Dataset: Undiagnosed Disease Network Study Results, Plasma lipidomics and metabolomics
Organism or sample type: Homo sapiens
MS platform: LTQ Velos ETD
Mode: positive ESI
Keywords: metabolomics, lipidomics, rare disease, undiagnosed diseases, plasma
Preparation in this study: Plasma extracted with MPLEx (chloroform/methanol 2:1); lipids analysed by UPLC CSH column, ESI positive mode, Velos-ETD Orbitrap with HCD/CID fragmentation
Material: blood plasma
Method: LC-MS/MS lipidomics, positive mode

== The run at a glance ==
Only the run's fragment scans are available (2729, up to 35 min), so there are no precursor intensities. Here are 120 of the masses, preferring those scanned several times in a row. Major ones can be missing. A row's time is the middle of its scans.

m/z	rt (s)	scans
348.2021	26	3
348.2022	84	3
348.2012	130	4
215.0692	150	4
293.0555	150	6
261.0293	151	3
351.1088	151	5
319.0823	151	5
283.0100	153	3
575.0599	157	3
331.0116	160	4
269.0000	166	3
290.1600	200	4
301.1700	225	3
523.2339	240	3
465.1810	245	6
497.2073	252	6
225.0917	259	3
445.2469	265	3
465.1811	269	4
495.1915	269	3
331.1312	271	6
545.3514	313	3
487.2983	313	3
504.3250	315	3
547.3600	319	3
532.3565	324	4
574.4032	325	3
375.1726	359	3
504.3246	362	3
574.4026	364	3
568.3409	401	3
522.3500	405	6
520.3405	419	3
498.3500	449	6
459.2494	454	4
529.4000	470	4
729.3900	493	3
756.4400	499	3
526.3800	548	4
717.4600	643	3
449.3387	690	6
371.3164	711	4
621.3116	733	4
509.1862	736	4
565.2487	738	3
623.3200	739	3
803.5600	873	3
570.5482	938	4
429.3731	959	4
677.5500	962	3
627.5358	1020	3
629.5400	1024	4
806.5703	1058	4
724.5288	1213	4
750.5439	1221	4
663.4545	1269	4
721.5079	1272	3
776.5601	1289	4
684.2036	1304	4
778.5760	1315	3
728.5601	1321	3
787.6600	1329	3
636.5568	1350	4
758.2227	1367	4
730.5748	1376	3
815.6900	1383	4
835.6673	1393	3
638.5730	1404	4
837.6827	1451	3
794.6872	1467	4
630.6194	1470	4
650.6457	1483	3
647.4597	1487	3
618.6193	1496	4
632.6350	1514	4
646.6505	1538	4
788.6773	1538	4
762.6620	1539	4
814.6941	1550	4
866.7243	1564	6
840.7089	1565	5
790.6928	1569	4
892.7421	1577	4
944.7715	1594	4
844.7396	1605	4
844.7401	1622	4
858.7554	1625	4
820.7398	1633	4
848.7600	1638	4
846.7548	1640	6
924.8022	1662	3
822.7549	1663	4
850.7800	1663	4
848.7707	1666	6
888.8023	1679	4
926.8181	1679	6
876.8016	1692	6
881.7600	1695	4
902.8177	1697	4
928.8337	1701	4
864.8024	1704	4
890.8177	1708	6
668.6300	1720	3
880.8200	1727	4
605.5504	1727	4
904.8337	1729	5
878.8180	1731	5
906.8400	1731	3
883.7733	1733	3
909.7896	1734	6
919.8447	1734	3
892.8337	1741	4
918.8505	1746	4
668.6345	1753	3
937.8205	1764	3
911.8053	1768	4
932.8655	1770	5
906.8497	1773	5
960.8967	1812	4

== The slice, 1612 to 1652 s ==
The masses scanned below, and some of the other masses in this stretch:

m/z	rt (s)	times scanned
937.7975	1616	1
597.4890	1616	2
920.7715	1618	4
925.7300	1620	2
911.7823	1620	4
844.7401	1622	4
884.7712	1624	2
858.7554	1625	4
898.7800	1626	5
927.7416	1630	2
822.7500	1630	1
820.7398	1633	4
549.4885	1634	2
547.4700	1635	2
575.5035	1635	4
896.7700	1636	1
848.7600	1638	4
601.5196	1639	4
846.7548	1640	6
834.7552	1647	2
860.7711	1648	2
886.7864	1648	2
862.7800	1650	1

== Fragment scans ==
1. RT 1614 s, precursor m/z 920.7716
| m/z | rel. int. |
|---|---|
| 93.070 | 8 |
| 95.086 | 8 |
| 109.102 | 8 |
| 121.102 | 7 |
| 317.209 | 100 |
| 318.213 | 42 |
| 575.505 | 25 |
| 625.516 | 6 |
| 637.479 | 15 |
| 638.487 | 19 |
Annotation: Lipid: TG 56:8 (C59H98O6, [M+NH4]+). Sum composition; the individual chains are not resolved.
Fragment ions:
  575.505 C37H67O4+
  121.102 C9H13+
  109.102 C8H13+
  95.086 C7H11+
  93.070 C7H9+

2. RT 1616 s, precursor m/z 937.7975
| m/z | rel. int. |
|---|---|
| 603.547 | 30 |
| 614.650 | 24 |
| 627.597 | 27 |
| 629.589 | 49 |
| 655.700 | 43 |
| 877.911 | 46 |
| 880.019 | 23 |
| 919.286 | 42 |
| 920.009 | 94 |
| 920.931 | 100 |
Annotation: Ion formula probably C59H105N2O6+. Another ion of the same compound would help confirm this.

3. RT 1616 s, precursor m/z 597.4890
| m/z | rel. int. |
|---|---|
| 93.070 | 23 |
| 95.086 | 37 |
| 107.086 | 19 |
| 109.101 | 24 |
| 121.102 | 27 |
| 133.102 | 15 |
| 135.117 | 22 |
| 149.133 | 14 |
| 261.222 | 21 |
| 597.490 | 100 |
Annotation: Ion formula probably C39H65O4+.
Fragment ions:
  597.490 precursor
  261.222 C18H29O+
  149.133 C11H17+
  135.117 C10H15+
  133.102 C10H13+
  121.102 C9H13+
  109.101 C8H13+
  107.086 C8H11+
  95.086 C7H11+
  93.070 C7H9+

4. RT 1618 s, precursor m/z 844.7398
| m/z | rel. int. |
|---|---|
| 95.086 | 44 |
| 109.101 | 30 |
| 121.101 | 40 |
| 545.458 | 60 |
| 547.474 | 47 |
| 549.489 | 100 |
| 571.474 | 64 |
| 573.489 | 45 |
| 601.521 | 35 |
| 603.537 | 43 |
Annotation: triacylglycerol; TG 50:4; C53H94O6; [M+NH4]+. Sum composition; the individual chains are not resolved.
Fragment ions:
  603.537 C39H71O4+
  601.521 C39H69O4+
  573.489 C37H65O4+
  571.474 C37H63O4+
  549.489 C35H65O4+
  547.474 C35H63O4+
  545.458 C35H61O4+
  121.101 C9H13+
  109.101 C8H13+
  95.086 C7H11+

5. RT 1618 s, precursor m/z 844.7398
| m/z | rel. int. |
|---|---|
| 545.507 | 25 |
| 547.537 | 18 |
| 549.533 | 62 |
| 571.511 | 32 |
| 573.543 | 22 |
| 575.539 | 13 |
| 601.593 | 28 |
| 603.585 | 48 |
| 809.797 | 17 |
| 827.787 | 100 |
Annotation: Ion formula probably C53H98NO6+.

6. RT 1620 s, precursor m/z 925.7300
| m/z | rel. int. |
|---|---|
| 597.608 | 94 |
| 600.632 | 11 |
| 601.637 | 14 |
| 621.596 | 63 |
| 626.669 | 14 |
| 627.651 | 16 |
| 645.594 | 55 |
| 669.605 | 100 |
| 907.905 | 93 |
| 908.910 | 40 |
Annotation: Elutes with scan 1, and together they fit one molecule, C59H98O6, as [M+NH4]+ there and [M+Na]+ here. So this ion is probably C59H98NaO6+.

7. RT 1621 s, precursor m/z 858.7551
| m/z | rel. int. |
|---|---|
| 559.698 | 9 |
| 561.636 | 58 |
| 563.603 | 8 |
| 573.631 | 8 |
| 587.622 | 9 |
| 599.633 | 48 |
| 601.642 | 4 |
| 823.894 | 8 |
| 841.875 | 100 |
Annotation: Ion formula probably C54H100NO6+.

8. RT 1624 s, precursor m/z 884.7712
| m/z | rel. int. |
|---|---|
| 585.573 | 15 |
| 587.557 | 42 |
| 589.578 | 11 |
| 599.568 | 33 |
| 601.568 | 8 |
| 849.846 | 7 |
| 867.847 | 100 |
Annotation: Ion formula probably C56H102NO6+.

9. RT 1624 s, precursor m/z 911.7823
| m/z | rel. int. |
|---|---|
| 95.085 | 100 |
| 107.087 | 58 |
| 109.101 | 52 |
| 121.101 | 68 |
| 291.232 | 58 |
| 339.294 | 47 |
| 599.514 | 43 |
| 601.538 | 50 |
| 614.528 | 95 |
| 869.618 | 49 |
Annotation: Ion formula C57H103N2O6+; adduct and structure open. Another ion of the same compound would help confirm this.
Fragment ions:
  614.528 C40H70O4+•
  339.294 C24H37N+•
  291.232 C19H31O2+
  121.101 C9H13+
  109.101 C8H13+
  95.085 C7H11+

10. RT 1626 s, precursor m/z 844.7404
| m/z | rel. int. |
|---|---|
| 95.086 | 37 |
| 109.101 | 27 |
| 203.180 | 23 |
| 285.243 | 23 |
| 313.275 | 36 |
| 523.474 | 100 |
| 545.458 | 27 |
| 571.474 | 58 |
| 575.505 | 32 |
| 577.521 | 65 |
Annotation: Level 3: TG 50:4 | C53H94O6 | [M+NH4]+.
Fragment ions:
  577.521 C37H69O4+
  575.505 C37H67O4+
  571.474 C37H63O4+
  545.458 C35H61O4+
  523.474 C33H63O4+
  313.275 C19H37O3+
  285.243 C17H33O3+
  203.180 C15H23+
  109.101 C8H13+
  95.086 C7H11+

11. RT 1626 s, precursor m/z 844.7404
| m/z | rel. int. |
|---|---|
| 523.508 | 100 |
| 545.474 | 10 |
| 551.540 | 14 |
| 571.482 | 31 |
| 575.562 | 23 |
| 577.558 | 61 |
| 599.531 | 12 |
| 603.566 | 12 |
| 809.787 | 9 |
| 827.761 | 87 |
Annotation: Ion formula probably C53H98NO6+.
Fragment ions:
  599.531 C39H69NO3+•
  577.558 C38H73O3+
  551.540 C36H71O3+
  523.508 C34H67O3+

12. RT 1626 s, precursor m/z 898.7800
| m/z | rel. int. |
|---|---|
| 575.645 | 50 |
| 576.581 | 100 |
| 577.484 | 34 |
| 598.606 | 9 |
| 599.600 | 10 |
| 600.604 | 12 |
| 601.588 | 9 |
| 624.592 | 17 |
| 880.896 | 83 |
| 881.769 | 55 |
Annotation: Ion formula probably C57H102NO6+. The selected precursor is its M+2 isotope peak.

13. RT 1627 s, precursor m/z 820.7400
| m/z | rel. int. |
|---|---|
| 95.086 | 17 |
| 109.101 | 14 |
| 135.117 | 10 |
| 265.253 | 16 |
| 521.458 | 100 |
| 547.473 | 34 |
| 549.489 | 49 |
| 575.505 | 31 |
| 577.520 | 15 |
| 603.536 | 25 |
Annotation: Lipid: TG 48:2 (C51H94O6, [M+NH4]+).
Fragment ions:
  603.536 C39H71O4+
  577.520 C37H69O4+
  575.505 C37H67O4+
  549.489 C35H65O4+
  547.473 C35H63O4+
  521.458 C33H61O4+
  265.253 C18H33O+
  135.117 C10H15+
  109.101 C8H13+
  95.086 C7H11+

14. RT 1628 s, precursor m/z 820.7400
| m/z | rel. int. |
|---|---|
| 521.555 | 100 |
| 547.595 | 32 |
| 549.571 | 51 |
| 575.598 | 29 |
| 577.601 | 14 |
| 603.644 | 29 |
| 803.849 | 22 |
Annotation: Ion formula probably C51H98NO6+. This scan alone may not settle the call.

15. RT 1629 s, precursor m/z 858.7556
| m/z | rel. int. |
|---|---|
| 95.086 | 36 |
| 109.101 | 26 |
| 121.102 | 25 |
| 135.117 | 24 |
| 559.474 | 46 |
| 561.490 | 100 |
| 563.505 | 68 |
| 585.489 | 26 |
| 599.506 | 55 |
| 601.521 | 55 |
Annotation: triacylglycerol; TG 51:4; C54H96O6; [M+NH4]+.
Fragment ions:
  601.521 C39H69O4+
  599.506 C39H67O4+
  585.489 C38H65O4+
  563.505 C36H67O4+
  561.490 C36H65O4+
  559.474 C36H63O4+
  135.117 C10H15+
  121.102 C9H13+
  109.101 C8H13+
  95.086 C7H11+

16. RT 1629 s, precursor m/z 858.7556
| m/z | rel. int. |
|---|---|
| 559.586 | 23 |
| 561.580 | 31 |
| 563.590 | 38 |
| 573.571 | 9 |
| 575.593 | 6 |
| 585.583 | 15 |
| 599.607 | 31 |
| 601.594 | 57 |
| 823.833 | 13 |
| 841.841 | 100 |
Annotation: Ion formula probably C54H100NO6+.

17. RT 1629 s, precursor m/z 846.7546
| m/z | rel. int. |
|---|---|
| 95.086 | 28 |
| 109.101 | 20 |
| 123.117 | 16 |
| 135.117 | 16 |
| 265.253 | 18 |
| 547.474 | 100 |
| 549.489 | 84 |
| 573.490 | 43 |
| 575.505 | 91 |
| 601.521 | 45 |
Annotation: [M+NH4]+ of TG 50:3, C53H96O6 (rule-based lipid annotation). Sum composition; the individual chains are not resolved.
Fragment ions:
  601.521 C39H69O4+
  575.505 C37H67O4+
  573.490 C37H65O4+
  549.489 C35H65O4+
  547.474 C35H63O4+
  265.253 C18H33O+
  135.117 C10H15+
  123.117 C9H15+
  109.101 C8H13+
  95.086 C7H11+

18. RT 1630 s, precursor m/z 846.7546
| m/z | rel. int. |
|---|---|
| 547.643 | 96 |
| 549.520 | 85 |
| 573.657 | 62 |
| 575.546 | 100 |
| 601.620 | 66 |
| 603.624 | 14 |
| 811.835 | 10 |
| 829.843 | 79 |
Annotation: Ion formula C53H100NO6+; adduct and structure open. This scan alone may not settle the call.

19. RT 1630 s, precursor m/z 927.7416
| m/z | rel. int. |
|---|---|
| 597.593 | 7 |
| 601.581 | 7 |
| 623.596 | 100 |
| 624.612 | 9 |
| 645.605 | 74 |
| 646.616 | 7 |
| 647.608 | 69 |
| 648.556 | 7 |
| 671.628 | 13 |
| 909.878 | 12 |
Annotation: Ion C59H100NaO6+, likely [M+Na]+ of C59H100O6; structure open. Class: Glycerolipids. This scan alone may not settle the call.
Fragment ions:
  647.608 C44H80NaO+
  645.605 C39H81O6+
  623.596 C40H79O4+
  597.593 C40H78NaO+

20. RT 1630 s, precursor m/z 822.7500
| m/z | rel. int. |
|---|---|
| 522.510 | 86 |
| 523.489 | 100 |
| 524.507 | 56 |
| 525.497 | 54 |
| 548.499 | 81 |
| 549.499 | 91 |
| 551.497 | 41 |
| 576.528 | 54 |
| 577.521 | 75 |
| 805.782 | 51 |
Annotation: Ion formula probably C51H98NO6+. The selected precursor is its M+2 isotope peak.

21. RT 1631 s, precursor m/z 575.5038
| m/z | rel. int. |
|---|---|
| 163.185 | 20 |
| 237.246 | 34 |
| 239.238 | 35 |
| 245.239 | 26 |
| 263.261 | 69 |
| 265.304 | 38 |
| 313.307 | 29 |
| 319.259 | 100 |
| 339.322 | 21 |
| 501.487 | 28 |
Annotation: Ion formula probably C37H67O4+.

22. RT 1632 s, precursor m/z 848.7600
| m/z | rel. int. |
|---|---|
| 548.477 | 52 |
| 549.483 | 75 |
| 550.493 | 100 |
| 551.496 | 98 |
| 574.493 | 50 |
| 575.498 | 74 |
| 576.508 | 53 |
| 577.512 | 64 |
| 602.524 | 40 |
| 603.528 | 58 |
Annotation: Ion formula probably C53H100NO6+. The selected precursor is its M+2 isotope peak.

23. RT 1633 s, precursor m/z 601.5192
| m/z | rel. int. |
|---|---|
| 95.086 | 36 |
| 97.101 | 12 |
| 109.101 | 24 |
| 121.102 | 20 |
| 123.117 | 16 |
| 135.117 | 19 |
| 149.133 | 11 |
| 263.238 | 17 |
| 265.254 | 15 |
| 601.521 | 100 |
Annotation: Ion C39H69O4+, likely [M+H-H2O]+ of C39H70O5; structure open.
Fragment ions:
  601.521 precursor
  265.254 C18H33O+
  263.238 C18H31O+
  149.133 C11H17+
  135.117 C10H15+
  123.117 C9H15+
  121.102 C9H13+
  109.101 C8H13+
  97.101 C7H13+
  95.086 C7H11+

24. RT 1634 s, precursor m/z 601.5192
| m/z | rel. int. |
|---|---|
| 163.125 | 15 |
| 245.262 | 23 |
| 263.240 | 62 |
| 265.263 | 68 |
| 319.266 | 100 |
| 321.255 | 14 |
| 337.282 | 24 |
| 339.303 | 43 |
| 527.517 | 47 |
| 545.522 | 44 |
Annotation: Ion formula probably C39H69O4+.

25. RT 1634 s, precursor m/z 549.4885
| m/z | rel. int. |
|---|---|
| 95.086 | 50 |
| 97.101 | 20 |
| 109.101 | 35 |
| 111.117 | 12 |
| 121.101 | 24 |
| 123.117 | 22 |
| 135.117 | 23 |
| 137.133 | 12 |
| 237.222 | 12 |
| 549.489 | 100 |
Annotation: Ion C35H65O4+, likely [M+H-H2O]+ of C35H66O5; structure open. Class: Glycerolipids.
Fragment ions:
  549.489 precursor
  237.222 C16H29O+
  137.133 C10H17+
  135.117 C10H15+
  123.117 C9H15+
  121.101 C9H13+
  111.117 C8H15+
  109.101 C8H13+
  97.101 C7H13+
  95.086 C7H11+

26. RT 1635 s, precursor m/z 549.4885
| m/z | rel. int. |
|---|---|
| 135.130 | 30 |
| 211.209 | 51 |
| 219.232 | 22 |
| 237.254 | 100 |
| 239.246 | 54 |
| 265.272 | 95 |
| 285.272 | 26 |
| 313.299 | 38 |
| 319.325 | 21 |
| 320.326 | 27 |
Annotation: Ion formula C35H65O4+; adduct and structure open. This scan alone may not settle the call.

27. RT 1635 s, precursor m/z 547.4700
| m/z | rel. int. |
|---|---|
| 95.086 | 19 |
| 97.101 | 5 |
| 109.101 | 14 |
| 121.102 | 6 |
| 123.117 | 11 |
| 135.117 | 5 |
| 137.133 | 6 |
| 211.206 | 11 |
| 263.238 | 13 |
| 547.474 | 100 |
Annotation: Ion C35H63O4+, likely [M+H-H2O]+ of C35H64O5; structure open. Class: Glycerolipids.
Fragment ions:
  547.474 precursor
  263.238 C18H31O+
  211.206 C14H27O+
  137.133 C10H17+
  135.117 C10H15+
  123.117 C9H15+
  121.102 C9H13+
  109.101 C8H13+
  97.101 C7H13+
  95.086 C7H11+

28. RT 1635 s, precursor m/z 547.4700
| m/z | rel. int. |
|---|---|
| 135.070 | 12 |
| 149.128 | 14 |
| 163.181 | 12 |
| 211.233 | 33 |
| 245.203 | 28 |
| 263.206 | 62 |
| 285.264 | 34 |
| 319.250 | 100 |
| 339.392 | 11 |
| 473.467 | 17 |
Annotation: Ion formula C35H63O4+; adduct and structure open. This scan alone may not settle the call. Much of the strong signal is not assigned to this ion.

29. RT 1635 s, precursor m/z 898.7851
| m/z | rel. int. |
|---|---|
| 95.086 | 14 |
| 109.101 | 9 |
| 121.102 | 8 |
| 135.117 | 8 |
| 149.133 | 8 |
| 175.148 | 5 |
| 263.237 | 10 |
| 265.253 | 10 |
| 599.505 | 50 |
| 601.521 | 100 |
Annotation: [M+NH4]+ of TG 54:5, C57H100O6 (rule-based lipid annotation).
Fragment ions:
  601.521 C39H69O4+
  599.505 C39H67O4+
  265.253 C18H33O+
  263.237 C18H31O+
  175.148 C13H19+
  149.133 C11H17+
  135.117 C10H15+
  121.102 C9H13+
  109.101 C8H13+
  95.086 C7H11+

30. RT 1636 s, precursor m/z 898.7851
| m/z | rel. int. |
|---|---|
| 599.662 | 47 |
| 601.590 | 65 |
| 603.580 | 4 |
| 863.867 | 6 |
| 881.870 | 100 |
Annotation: Ion formula probably C57H104NO6+. This scan alone may not settle the call.

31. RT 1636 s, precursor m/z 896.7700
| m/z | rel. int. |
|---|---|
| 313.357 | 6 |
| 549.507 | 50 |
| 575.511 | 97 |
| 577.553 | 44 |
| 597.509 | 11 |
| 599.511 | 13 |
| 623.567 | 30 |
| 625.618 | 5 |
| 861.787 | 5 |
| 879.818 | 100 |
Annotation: Ion formula C57H102NO6+; adduct and structure open.

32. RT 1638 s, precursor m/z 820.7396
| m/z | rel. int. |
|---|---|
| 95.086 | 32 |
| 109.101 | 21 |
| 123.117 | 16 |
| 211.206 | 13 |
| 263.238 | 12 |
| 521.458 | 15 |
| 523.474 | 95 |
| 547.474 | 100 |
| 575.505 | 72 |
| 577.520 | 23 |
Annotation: Level 3: TG 48:2 | C51H94O6 | [M+NH4]+.
Fragment ions:
  577.520 C37H69O4+
  575.505 C37H67O4+
  547.474 C35H63O4+
  523.474 C33H63O4+
  521.458 C33H61O4+
  263.238 C18H31O+
  211.206 C14H27O+
  123.117 C9H15+
  109.101 C8H13+
  95.086 C7H11+

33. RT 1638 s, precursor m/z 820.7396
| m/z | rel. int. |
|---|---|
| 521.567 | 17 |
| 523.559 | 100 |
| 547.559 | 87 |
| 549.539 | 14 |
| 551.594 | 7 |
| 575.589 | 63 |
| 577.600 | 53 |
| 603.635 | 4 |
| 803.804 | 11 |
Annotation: Ion formula probably C51H98NO6+. This scan alone may not settle the call.

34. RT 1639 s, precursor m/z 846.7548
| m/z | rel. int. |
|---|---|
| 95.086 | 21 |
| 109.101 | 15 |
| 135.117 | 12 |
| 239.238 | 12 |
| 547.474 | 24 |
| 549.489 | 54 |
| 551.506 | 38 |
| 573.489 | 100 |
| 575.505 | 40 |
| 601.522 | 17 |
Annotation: [M+NH4]+ of TG 50:3, C53H96O6 (rule-based lipid annotation).
Fragment ions:
  601.522 C39H69O4+
  575.505 C37H67O4+
  573.489 C37H65O4+
  551.506 C35H67O4+
  549.489 C35H65O4+
  547.474 C35H63O4+
  239.238 C16H31O+
  135.117 C10H15+
  109.101 C8H13+
  95.086 C7H11+

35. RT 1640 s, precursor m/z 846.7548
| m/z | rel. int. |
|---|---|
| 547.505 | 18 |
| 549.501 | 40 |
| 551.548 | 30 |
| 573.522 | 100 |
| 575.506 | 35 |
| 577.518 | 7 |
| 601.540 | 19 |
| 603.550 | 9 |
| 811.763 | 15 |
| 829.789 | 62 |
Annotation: Ion formula C53H100NO6+; adduct and structure open.

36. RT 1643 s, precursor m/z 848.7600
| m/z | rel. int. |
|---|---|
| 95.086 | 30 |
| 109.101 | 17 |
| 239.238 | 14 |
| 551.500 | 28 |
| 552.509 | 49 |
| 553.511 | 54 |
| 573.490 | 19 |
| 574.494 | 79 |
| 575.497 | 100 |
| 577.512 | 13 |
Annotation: Ion formula C53H100NO6+; adduct and structure open. The selected precursor is its M+2 isotope peak.

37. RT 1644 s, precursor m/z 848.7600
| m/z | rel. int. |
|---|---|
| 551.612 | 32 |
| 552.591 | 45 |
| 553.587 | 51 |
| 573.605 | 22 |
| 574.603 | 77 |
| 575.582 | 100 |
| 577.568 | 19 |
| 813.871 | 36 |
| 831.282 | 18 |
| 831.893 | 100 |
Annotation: Ion formula probably C53H100NO6+. The selected precursor is its M+2 isotope peak.

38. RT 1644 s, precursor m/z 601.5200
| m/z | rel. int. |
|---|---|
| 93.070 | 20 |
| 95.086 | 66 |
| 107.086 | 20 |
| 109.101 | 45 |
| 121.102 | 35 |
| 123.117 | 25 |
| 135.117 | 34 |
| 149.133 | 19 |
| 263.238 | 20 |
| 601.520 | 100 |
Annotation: Ion C39H69O4+, likely [M+H-H2O]+ of C39H70O5; structure open.
Fragment ions:
  601.520 precursor
  263.238 C18H31O+
  149.133 C11H17+
  135.117 C10H15+
  123.117 C9H15+
  121.102 C9H13+
  109.101 C8H13+
  107.086 C8H11+
  95.086 C7H11+
  93.070 C7H9+

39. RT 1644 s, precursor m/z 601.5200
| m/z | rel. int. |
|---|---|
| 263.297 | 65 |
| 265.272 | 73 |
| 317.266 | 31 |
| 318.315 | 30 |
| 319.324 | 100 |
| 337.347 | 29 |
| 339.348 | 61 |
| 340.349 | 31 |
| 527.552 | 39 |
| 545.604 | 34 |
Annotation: Ion formula probably C39H69O4+. This scan alone may not settle the call.

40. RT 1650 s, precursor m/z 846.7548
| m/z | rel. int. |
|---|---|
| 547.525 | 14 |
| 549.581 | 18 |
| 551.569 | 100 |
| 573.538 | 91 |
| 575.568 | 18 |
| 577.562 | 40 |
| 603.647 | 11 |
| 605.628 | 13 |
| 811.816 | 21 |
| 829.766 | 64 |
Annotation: Ion formula probably C53H100NO6+.

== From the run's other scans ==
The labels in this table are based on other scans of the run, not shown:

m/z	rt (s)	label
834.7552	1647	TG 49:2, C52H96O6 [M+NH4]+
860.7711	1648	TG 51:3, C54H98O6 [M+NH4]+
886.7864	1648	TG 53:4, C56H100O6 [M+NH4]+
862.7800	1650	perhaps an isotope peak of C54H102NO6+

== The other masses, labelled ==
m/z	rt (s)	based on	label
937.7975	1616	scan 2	tentatively C59H105N2O6+
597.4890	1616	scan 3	tentatively C39H65O4+
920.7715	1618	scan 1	TG 56:8, C59H98O6 [M+NH4]+
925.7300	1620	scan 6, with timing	probably [M+Na]+ of the molecule that gives 920.7715 (TG 56:8)
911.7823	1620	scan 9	probably C57H103N2O6+
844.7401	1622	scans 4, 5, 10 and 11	TG 50:4, C53H94O6 [M+NH4]+
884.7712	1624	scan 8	tentatively C56H102NO6+
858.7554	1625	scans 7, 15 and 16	TG 51:4, C54H96O6 [M+NH4]+
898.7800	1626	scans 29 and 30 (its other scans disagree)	TG 54:5, C57H100O6 [M+NH4]+
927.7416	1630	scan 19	probably C59H100O6 [M+Na]+
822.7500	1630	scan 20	perhaps an isotope peak of C51H98NO6+
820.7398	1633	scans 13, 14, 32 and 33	TG 48:2, C51H94O6 [M+NH4]+
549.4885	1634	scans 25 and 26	probably C35H66O5 [M+H-H2O]+
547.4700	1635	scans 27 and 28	probably C35H64O5 [M+H-H2O]+
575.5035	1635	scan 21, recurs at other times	tentatively C37H67O4+ (perhaps background, or a peak's tail)
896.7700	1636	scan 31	probably C57H102NO6+
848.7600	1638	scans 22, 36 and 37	perhaps an isotope peak of C53H100NO6+
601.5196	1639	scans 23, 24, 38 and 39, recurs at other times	probably C39H70O5 [M+H-H2O]+ (perhaps background, or a peak's tail)
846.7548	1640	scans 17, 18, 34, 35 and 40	TG 50:3, C53H96O6 [M+NH4]+

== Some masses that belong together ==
- At 1618 s, 2 masses probably come from one molecule, TG 56:8 (C59H98O6): 920.7715 [M+NH4]+ and 925.7300 [M+Na]+.